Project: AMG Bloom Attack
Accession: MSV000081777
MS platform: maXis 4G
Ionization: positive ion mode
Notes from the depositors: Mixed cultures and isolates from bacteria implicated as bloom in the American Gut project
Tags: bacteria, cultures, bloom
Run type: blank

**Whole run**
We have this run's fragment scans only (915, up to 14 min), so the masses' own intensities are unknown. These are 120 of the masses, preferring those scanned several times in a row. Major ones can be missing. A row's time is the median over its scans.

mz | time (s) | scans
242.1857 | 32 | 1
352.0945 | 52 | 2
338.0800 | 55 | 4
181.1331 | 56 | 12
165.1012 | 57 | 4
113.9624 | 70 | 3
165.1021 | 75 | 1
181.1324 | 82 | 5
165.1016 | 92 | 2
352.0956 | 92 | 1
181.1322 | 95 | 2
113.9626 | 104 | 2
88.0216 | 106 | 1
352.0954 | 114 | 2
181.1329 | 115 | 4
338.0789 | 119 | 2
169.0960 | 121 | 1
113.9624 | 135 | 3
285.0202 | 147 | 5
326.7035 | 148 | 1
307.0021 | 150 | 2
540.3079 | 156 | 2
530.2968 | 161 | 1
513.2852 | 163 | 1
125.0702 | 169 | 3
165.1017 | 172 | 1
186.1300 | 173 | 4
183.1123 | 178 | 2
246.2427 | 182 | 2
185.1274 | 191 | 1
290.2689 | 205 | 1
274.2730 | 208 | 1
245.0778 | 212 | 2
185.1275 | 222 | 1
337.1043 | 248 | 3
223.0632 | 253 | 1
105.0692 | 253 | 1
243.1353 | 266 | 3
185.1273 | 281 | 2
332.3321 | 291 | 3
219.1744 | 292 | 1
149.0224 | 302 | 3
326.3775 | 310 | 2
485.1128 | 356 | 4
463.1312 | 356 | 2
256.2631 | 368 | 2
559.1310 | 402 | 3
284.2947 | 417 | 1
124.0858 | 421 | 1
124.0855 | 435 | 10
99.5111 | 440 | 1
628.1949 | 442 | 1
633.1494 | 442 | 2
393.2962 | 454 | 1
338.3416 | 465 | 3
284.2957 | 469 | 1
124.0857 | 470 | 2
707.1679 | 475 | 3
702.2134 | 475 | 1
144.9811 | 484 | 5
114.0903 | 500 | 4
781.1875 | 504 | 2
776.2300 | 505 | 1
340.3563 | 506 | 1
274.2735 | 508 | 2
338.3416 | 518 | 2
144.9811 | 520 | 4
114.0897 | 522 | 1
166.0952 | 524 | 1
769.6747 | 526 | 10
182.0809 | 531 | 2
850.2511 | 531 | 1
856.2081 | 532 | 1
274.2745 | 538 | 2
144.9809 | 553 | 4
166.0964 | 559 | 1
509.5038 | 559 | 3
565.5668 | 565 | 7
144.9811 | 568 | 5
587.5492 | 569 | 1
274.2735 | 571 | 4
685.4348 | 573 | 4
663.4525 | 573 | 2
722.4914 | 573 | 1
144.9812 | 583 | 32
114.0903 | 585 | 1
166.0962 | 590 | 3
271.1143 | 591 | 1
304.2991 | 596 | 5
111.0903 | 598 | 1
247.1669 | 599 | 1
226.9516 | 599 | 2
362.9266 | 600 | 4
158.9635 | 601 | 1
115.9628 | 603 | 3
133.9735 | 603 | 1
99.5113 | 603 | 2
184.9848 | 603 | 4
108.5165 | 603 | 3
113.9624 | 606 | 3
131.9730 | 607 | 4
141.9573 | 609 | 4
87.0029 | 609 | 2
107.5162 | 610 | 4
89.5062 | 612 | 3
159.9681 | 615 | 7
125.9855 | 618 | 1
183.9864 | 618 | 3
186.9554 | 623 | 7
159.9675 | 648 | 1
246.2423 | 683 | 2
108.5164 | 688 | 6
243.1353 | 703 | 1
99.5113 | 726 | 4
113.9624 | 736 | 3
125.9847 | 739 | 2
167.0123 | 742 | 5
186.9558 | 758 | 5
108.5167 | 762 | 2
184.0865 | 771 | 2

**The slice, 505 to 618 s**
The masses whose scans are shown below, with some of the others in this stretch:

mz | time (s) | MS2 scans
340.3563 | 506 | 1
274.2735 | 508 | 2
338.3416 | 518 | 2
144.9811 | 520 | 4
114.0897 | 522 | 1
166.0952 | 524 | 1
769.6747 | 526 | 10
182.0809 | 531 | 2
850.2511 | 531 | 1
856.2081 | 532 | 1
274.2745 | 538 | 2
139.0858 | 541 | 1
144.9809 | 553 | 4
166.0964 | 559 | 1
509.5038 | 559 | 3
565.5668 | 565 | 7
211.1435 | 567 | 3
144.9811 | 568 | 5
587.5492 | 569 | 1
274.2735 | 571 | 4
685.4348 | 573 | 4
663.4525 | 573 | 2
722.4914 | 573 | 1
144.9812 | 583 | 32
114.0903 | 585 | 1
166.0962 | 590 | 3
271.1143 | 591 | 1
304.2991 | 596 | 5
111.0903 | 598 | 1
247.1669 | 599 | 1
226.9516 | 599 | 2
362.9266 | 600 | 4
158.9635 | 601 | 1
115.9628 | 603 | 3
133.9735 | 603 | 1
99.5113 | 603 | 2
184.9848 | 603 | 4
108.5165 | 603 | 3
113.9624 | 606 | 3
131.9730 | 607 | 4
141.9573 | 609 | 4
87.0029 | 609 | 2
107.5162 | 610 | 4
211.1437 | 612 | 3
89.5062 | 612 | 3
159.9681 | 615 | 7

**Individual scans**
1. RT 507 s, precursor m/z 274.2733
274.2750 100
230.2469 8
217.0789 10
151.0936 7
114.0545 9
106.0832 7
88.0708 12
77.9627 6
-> Ion formula probably C16H36NO2+. A better scan would help confirm this.

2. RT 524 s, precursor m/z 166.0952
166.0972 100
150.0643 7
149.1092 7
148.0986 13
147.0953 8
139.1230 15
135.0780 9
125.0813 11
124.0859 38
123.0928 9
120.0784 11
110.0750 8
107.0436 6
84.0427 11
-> Unassigned.

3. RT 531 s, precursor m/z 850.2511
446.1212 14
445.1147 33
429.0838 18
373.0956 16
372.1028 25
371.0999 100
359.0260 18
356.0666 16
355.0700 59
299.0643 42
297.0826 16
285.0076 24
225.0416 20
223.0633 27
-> Likely siloxane background ion.

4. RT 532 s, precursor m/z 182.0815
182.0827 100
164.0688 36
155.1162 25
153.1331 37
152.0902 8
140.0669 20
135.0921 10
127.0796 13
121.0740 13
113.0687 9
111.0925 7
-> Ion formula probably C9H12NO3+. A better scan would help confirm this.

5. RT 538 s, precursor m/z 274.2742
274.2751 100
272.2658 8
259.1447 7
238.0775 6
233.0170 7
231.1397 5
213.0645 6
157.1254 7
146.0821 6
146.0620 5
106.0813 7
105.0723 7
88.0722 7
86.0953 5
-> Ion formula probably C16H36NO2+. A better scan would help confirm this.

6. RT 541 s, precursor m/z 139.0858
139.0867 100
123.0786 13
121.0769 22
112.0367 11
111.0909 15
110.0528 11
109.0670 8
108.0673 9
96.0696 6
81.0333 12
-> Ion formula probably C7H11N2O+.
Structure candidates for C7H10N2O [M+H]+, most likely first:
- 0.10 2,3,4a,5,6,7-hexahydrocyclopenta[d]pyridazin-4-one, O=C1NNC=C2CCCC12
- 0.04 2-methyl-4,5,6,6a-tetrahydrocyclopenta[d]imidazol-5-ol, CC1=NC2CC(O)CC2=N1
- 0.86 not listed
Fragment ions:
- 139.0867: precursor
- 121.0769: C7H9N2+ loss of H2O
- 111.0909: C6H11N2+ loss of CO
- 81.0333: C5H5O+ loss of C2H6N2

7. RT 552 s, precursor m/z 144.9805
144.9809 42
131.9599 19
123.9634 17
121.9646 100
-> Likely inorganic or metal-containing ion.

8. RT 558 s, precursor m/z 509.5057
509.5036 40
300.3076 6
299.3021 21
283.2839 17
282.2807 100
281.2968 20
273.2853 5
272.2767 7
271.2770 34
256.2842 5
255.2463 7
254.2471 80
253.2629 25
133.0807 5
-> C32H65N2O2+; most likely C32H64N2O2 as [M+H]+. No structure assigned.
Structure candidates for C32H64N2O2 [M+H]+, most likely first:
- 0.50 N-[2-(tetradecanoylamino)ethyl]hexadecanamide, CCCCCCCCCCCCCCCC(=O)NCCNC(=O)CCCCCCCCCCCCC
- 0.50 not listed
Fragment ions:
- 509.5036: precursor
- 299.3021: C18H39N2O+
- 282.2807: C18H36NO+
- 281.2968: C18H37N2+
- 254.2471: C16H32NO+
- 253.2629: C16H33N2+

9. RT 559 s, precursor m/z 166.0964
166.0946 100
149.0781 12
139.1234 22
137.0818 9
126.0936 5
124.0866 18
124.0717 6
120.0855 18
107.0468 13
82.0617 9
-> Losses from the precursor: C2H2O to 124.0866.

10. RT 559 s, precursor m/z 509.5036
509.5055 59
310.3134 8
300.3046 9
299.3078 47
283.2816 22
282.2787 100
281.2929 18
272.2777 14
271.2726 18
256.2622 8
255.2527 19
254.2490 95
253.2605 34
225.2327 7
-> [M+H]+ of C32H64N2O2; probably N-[2-(tetradecanoylamino)ethyl]hexadecanamide, CCCCCCCCCCCCCCCC(=O)NCCNC(=O)CCCCCCCCCCCCC or a near isomer.
Fragment ions:
- 509.5055: precursor
- 299.3078: C18H39N2O+
- 282.2787: C18H36NO+
- 281.2929: C18H37N2+
- 271.2726: C16H35N2O+
- 256.2622: C16H34NO+
- 254.2490: C16H32NO+
- 253.2605: C16H33N2+
- 225.2327: C14H29N2+

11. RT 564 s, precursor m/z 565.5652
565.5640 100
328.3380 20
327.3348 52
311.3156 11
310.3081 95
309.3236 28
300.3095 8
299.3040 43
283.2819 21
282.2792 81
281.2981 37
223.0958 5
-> [M+H]+ of C36H72N2O2; probably N-[2-(hexadecanoylamino)ethyl]octadecanamide, CCCCCCCCCCCCCCCCCC(=O)NCCNC(=O)CCCCCCCCCCCCCCC or a near isomer.
Fragment ions:
- 565.5640: precursor
- 327.3348: C20H43N2O+
- 310.3081: C20H40NO+
- 309.3236: C20H41N2+
- 299.3040: C18H39N2O+
- 282.2792: C18H36NO+

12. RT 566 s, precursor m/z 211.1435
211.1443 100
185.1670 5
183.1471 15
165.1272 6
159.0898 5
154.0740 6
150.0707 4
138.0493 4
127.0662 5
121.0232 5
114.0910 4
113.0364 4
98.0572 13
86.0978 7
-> C11H19N2O2+; most likely C11H18N2O2 as [M+H]+. No structure assigned.

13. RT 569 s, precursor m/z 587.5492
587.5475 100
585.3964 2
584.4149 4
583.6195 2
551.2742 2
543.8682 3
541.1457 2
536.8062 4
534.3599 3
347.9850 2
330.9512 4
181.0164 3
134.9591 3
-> Comes out with scan 11, and together they fit one molecule, C36H72N2O2, as [M+H]+ there and [M+Na]+ here. So this ion is probably C36H72N2NaO2+.

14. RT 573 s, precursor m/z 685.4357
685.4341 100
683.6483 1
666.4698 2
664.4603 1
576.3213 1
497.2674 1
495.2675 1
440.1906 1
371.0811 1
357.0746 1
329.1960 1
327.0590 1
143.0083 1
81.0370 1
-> Ion formula probably C42H63NaO4P+. Another ion of the same compound would help confirm this.

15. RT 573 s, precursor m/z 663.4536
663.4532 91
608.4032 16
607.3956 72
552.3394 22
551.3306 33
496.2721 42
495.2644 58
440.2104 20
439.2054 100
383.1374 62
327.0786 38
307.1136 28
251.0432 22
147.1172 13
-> Tentative: Tris(2,4-di-tert-butylphenyl)phosphate (C42H63O4P, [M+H]+), CC(C)(C)c1ccc(OP(=O)(Oc2ccc(C(C)(C)C)cc2C(C)(C)C)Oc2ccc(C(C)(C)C)cc2C(C)(C)C)c(C(C)(C)C)c1, or a close isomer.
Fragment ions:
- 663.4532: precursor
- 607.3956: C38H56O4P+ loss of C4H8
- 551.3306: C34H48O4P+
- 495.2644: C30H40O4P+
- 439.2054: C26H32O4P+
- 383.1374: C22H24O4P+

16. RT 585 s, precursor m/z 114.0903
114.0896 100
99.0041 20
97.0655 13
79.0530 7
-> Composition C6H12NO+; not identified further. A better scan would help confirm this.
Fragment ions:
- 114.0896: precursor
- 97.0655: C6H9O+ loss of NH3
- 79.0530: C6H7+ loss of H2O + NH3

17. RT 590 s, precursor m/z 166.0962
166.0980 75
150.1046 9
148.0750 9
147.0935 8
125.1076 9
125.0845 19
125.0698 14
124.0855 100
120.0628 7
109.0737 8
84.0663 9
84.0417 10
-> C8H12N3O+; most likely C8H11N3O as [M+H]+. No structure assigned.
Structure candidates for C8H11N3O [M+H]+, most likely first:
- 0.08 N-(2,5-dimethylpyrimidin-4-yl)acetamide, CC(=O)Nc1nc(C)ncc1C (in silico)
- 0.06 N-(2,6-dimethylpyrimidin-4-yl)acetamide, CC(=O)Nc1cc(C)nc(C)n1 (in silico)
- 0.06 N-(4,6-dimethylpyrimidin-2-yl)acetamide, CC(=O)Nc1nc(C)cc(C)n1
- 0.80 not listed
Fragment ions:
- 166.0980: precursor
- 125.0698: C6H9N2O+ loss of C2H3N
- 124.0855: C6H10N3+ loss of C2H2O

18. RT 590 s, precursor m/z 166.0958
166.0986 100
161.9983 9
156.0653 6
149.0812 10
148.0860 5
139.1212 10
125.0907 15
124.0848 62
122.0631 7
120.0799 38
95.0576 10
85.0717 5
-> Ion formula probably C8H12N3O+. A better scan would help confirm this.

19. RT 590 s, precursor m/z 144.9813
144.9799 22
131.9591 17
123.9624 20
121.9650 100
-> Likely inorganic or metal-containing ion.

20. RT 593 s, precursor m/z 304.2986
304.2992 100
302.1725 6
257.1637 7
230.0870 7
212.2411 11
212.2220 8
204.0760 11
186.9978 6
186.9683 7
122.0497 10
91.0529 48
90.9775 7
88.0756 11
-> [M]+ of C21H38N; a weak lead is Benzododecinium, CCCCCCCCCCCC[N+](C)(C)Cc1ccccc1 or something close to it.

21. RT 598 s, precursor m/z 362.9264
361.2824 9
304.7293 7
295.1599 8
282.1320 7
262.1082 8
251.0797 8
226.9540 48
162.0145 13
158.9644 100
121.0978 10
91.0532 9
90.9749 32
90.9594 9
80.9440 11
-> Likely salt cluster ion.

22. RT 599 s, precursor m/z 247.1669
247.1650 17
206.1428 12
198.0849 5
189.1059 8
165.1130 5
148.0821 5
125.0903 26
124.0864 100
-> Ion formula probably C12H19N6+.
Fragment ions:
- 247.1650: precursor
- 165.1130: C8H13N4+ loss of C4H6N2
- 124.0864: C6H10N3+

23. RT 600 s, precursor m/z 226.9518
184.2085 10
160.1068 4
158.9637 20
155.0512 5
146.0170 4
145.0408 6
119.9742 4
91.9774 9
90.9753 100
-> Likely salt cluster ion.

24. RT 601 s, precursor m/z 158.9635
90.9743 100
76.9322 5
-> Likely salt cluster ion. A better scan would help confirm this.

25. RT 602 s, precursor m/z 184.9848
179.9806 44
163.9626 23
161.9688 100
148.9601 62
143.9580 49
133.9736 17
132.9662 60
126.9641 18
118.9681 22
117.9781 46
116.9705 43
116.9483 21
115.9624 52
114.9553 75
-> Likely inorganic or metal-containing ion.

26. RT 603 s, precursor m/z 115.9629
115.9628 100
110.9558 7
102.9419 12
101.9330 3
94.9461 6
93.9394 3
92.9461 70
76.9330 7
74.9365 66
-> Likely inorganic or metal-containing ion.

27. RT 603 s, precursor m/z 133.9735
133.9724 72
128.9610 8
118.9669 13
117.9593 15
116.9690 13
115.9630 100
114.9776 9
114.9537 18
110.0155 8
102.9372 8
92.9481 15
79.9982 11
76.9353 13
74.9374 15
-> C3H4NOS2+; most likely C3H3NOS2 as [M+H]+. No structure assigned. A better scan would help confirm this.
Fragment ions:
- 133.9724: precursor
- 115.9630: C3H2NS2+ loss of H2O

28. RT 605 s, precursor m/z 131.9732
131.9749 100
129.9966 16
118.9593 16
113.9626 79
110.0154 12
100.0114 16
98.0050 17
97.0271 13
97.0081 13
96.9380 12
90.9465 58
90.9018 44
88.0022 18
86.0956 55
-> Likely inorganic or metal-containing ion. A better scan would help confirm this.

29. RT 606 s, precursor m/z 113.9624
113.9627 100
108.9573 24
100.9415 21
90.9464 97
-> Likely inorganic or metal-containing ion. A better scan would help confirm this.

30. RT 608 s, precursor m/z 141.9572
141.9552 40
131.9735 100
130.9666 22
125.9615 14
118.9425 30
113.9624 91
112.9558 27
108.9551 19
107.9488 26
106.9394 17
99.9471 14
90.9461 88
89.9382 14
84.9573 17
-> Likely inorganic or metal-containing ion.

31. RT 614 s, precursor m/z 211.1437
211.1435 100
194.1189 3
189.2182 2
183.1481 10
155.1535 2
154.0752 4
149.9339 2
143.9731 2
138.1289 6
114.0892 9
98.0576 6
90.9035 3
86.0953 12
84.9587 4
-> [M+H]+ of C11H18N2O2; a weak lead is Cyclo(proline-leucine), CC(C)CC1NC(=O)C2CCCN2C1=O or something close to it.

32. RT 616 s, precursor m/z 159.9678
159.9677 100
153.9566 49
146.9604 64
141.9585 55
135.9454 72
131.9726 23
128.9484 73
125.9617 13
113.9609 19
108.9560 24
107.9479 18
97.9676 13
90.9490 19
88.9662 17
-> Likely inorganic or metal-containing ion.

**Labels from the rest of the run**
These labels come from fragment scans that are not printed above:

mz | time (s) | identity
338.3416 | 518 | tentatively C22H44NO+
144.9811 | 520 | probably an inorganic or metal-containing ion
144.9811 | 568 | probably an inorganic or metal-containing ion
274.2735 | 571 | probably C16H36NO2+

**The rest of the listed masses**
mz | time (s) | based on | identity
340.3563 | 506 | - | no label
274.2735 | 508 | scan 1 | tentatively C16H36NO2+
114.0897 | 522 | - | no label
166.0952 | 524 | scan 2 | no label
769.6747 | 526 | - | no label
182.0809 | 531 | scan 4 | tentatively C9H12NO3+
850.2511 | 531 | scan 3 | probably a siloxane background ion
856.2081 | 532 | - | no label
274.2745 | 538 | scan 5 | tentatively C16H36NO2+
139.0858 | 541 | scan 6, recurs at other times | tentatively C7H11N2O+ (perhaps background, or a peak's tail)
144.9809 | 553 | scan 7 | probably an inorganic or metal-containing ion
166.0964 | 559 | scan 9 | no label
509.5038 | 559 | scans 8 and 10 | likely N-[2-(tetradecanoylamino)ethyl]hexadecanamide or an isomer, C32H64N2O2 [M+H]+, usually a lab contaminant
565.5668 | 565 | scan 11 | likely N-[2-(hexadecanoylamino)ethyl]octadecanamide or an isomer, C36H72N2O2 [M+H]+, usually a lab contaminant
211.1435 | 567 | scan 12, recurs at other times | probably C11H18N2O2 [M+H]+ (perhaps background, or a peak's tail)
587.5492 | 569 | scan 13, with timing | probably [M+Na]+ of the molecule that gives 565.5668 (likely N-[2-(hexadecanoylamino)ethyl]octadecanamide or an isomer), usually a lab contaminant
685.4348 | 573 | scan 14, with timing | probably [M+Na]+ of the molecule that gives 663.4525 (tentatively Tris(2,4-di-tert-butylphenyl)phosphate or an isomer), usually a lab contaminant
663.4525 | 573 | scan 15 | tentatively Tris(2,4-di-tert-butylphenyl)phosphate or an isomer, C42H63O4P [M+H]+, usually a lab contaminant
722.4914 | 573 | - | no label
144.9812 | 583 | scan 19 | probably an inorganic or metal-containing ion
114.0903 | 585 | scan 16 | probably C6H12NO+
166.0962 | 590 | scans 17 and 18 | probably C8H11N3O [M+H]+
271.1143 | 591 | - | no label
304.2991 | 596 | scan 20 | tentatively Benzododecinium or an isomer, C21H38N [M]+, usually a lab contaminant
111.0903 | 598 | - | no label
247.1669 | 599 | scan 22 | tentatively C12H19N6+
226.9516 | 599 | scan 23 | probably a salt cluster ion
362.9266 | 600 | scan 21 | probably a salt cluster ion
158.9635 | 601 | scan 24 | probably a salt cluster ion
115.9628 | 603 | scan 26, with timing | probably [M+H-H2O]+ of the molecule that gives 133.9735 (C3H3NOS2)
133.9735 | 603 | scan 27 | probably C3H3NOS2 [M+H]+
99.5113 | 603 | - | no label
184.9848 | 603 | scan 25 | probably an inorganic or metal-containing ion
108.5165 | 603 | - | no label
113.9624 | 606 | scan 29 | probably an inorganic or metal-containing ion
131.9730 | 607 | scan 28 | probably an inorganic or metal-containing ion
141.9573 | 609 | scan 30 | probably an inorganic or metal-containing ion
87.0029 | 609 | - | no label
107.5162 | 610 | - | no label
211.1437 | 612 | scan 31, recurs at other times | tentatively Cyclo(proline-leucine) or an isomer, C11H18N2O2 [M+H]+ (perhaps background, or a peak's tail)
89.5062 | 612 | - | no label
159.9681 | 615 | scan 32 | probably an inorganic or metal-containing ion

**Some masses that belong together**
- At 565 s, 2 masses probably come from one molecule, likely N-[2-(hexadecanoylamino)ethyl]octadecanamide or an isomer (C36H72N2O2), usually a lab contaminant: 565.5668 [M+H]+ and 587.5492 [M+Na]+.
- At 573 s, 2 masses probably come from one molecule, tentatively Tris(2,4-di-tert-butylphenyl)phosphate or an isomer (C42H63O4P), usually a lab contaminant: 663.4525 [M+H]+ and 685.4348 [M+Na]+.
- At 603 s, 2 masses probably come from one molecule, C3H3NOS2: 133.9735 [M+H]+ and 115.9628 [M+H-H2O]+.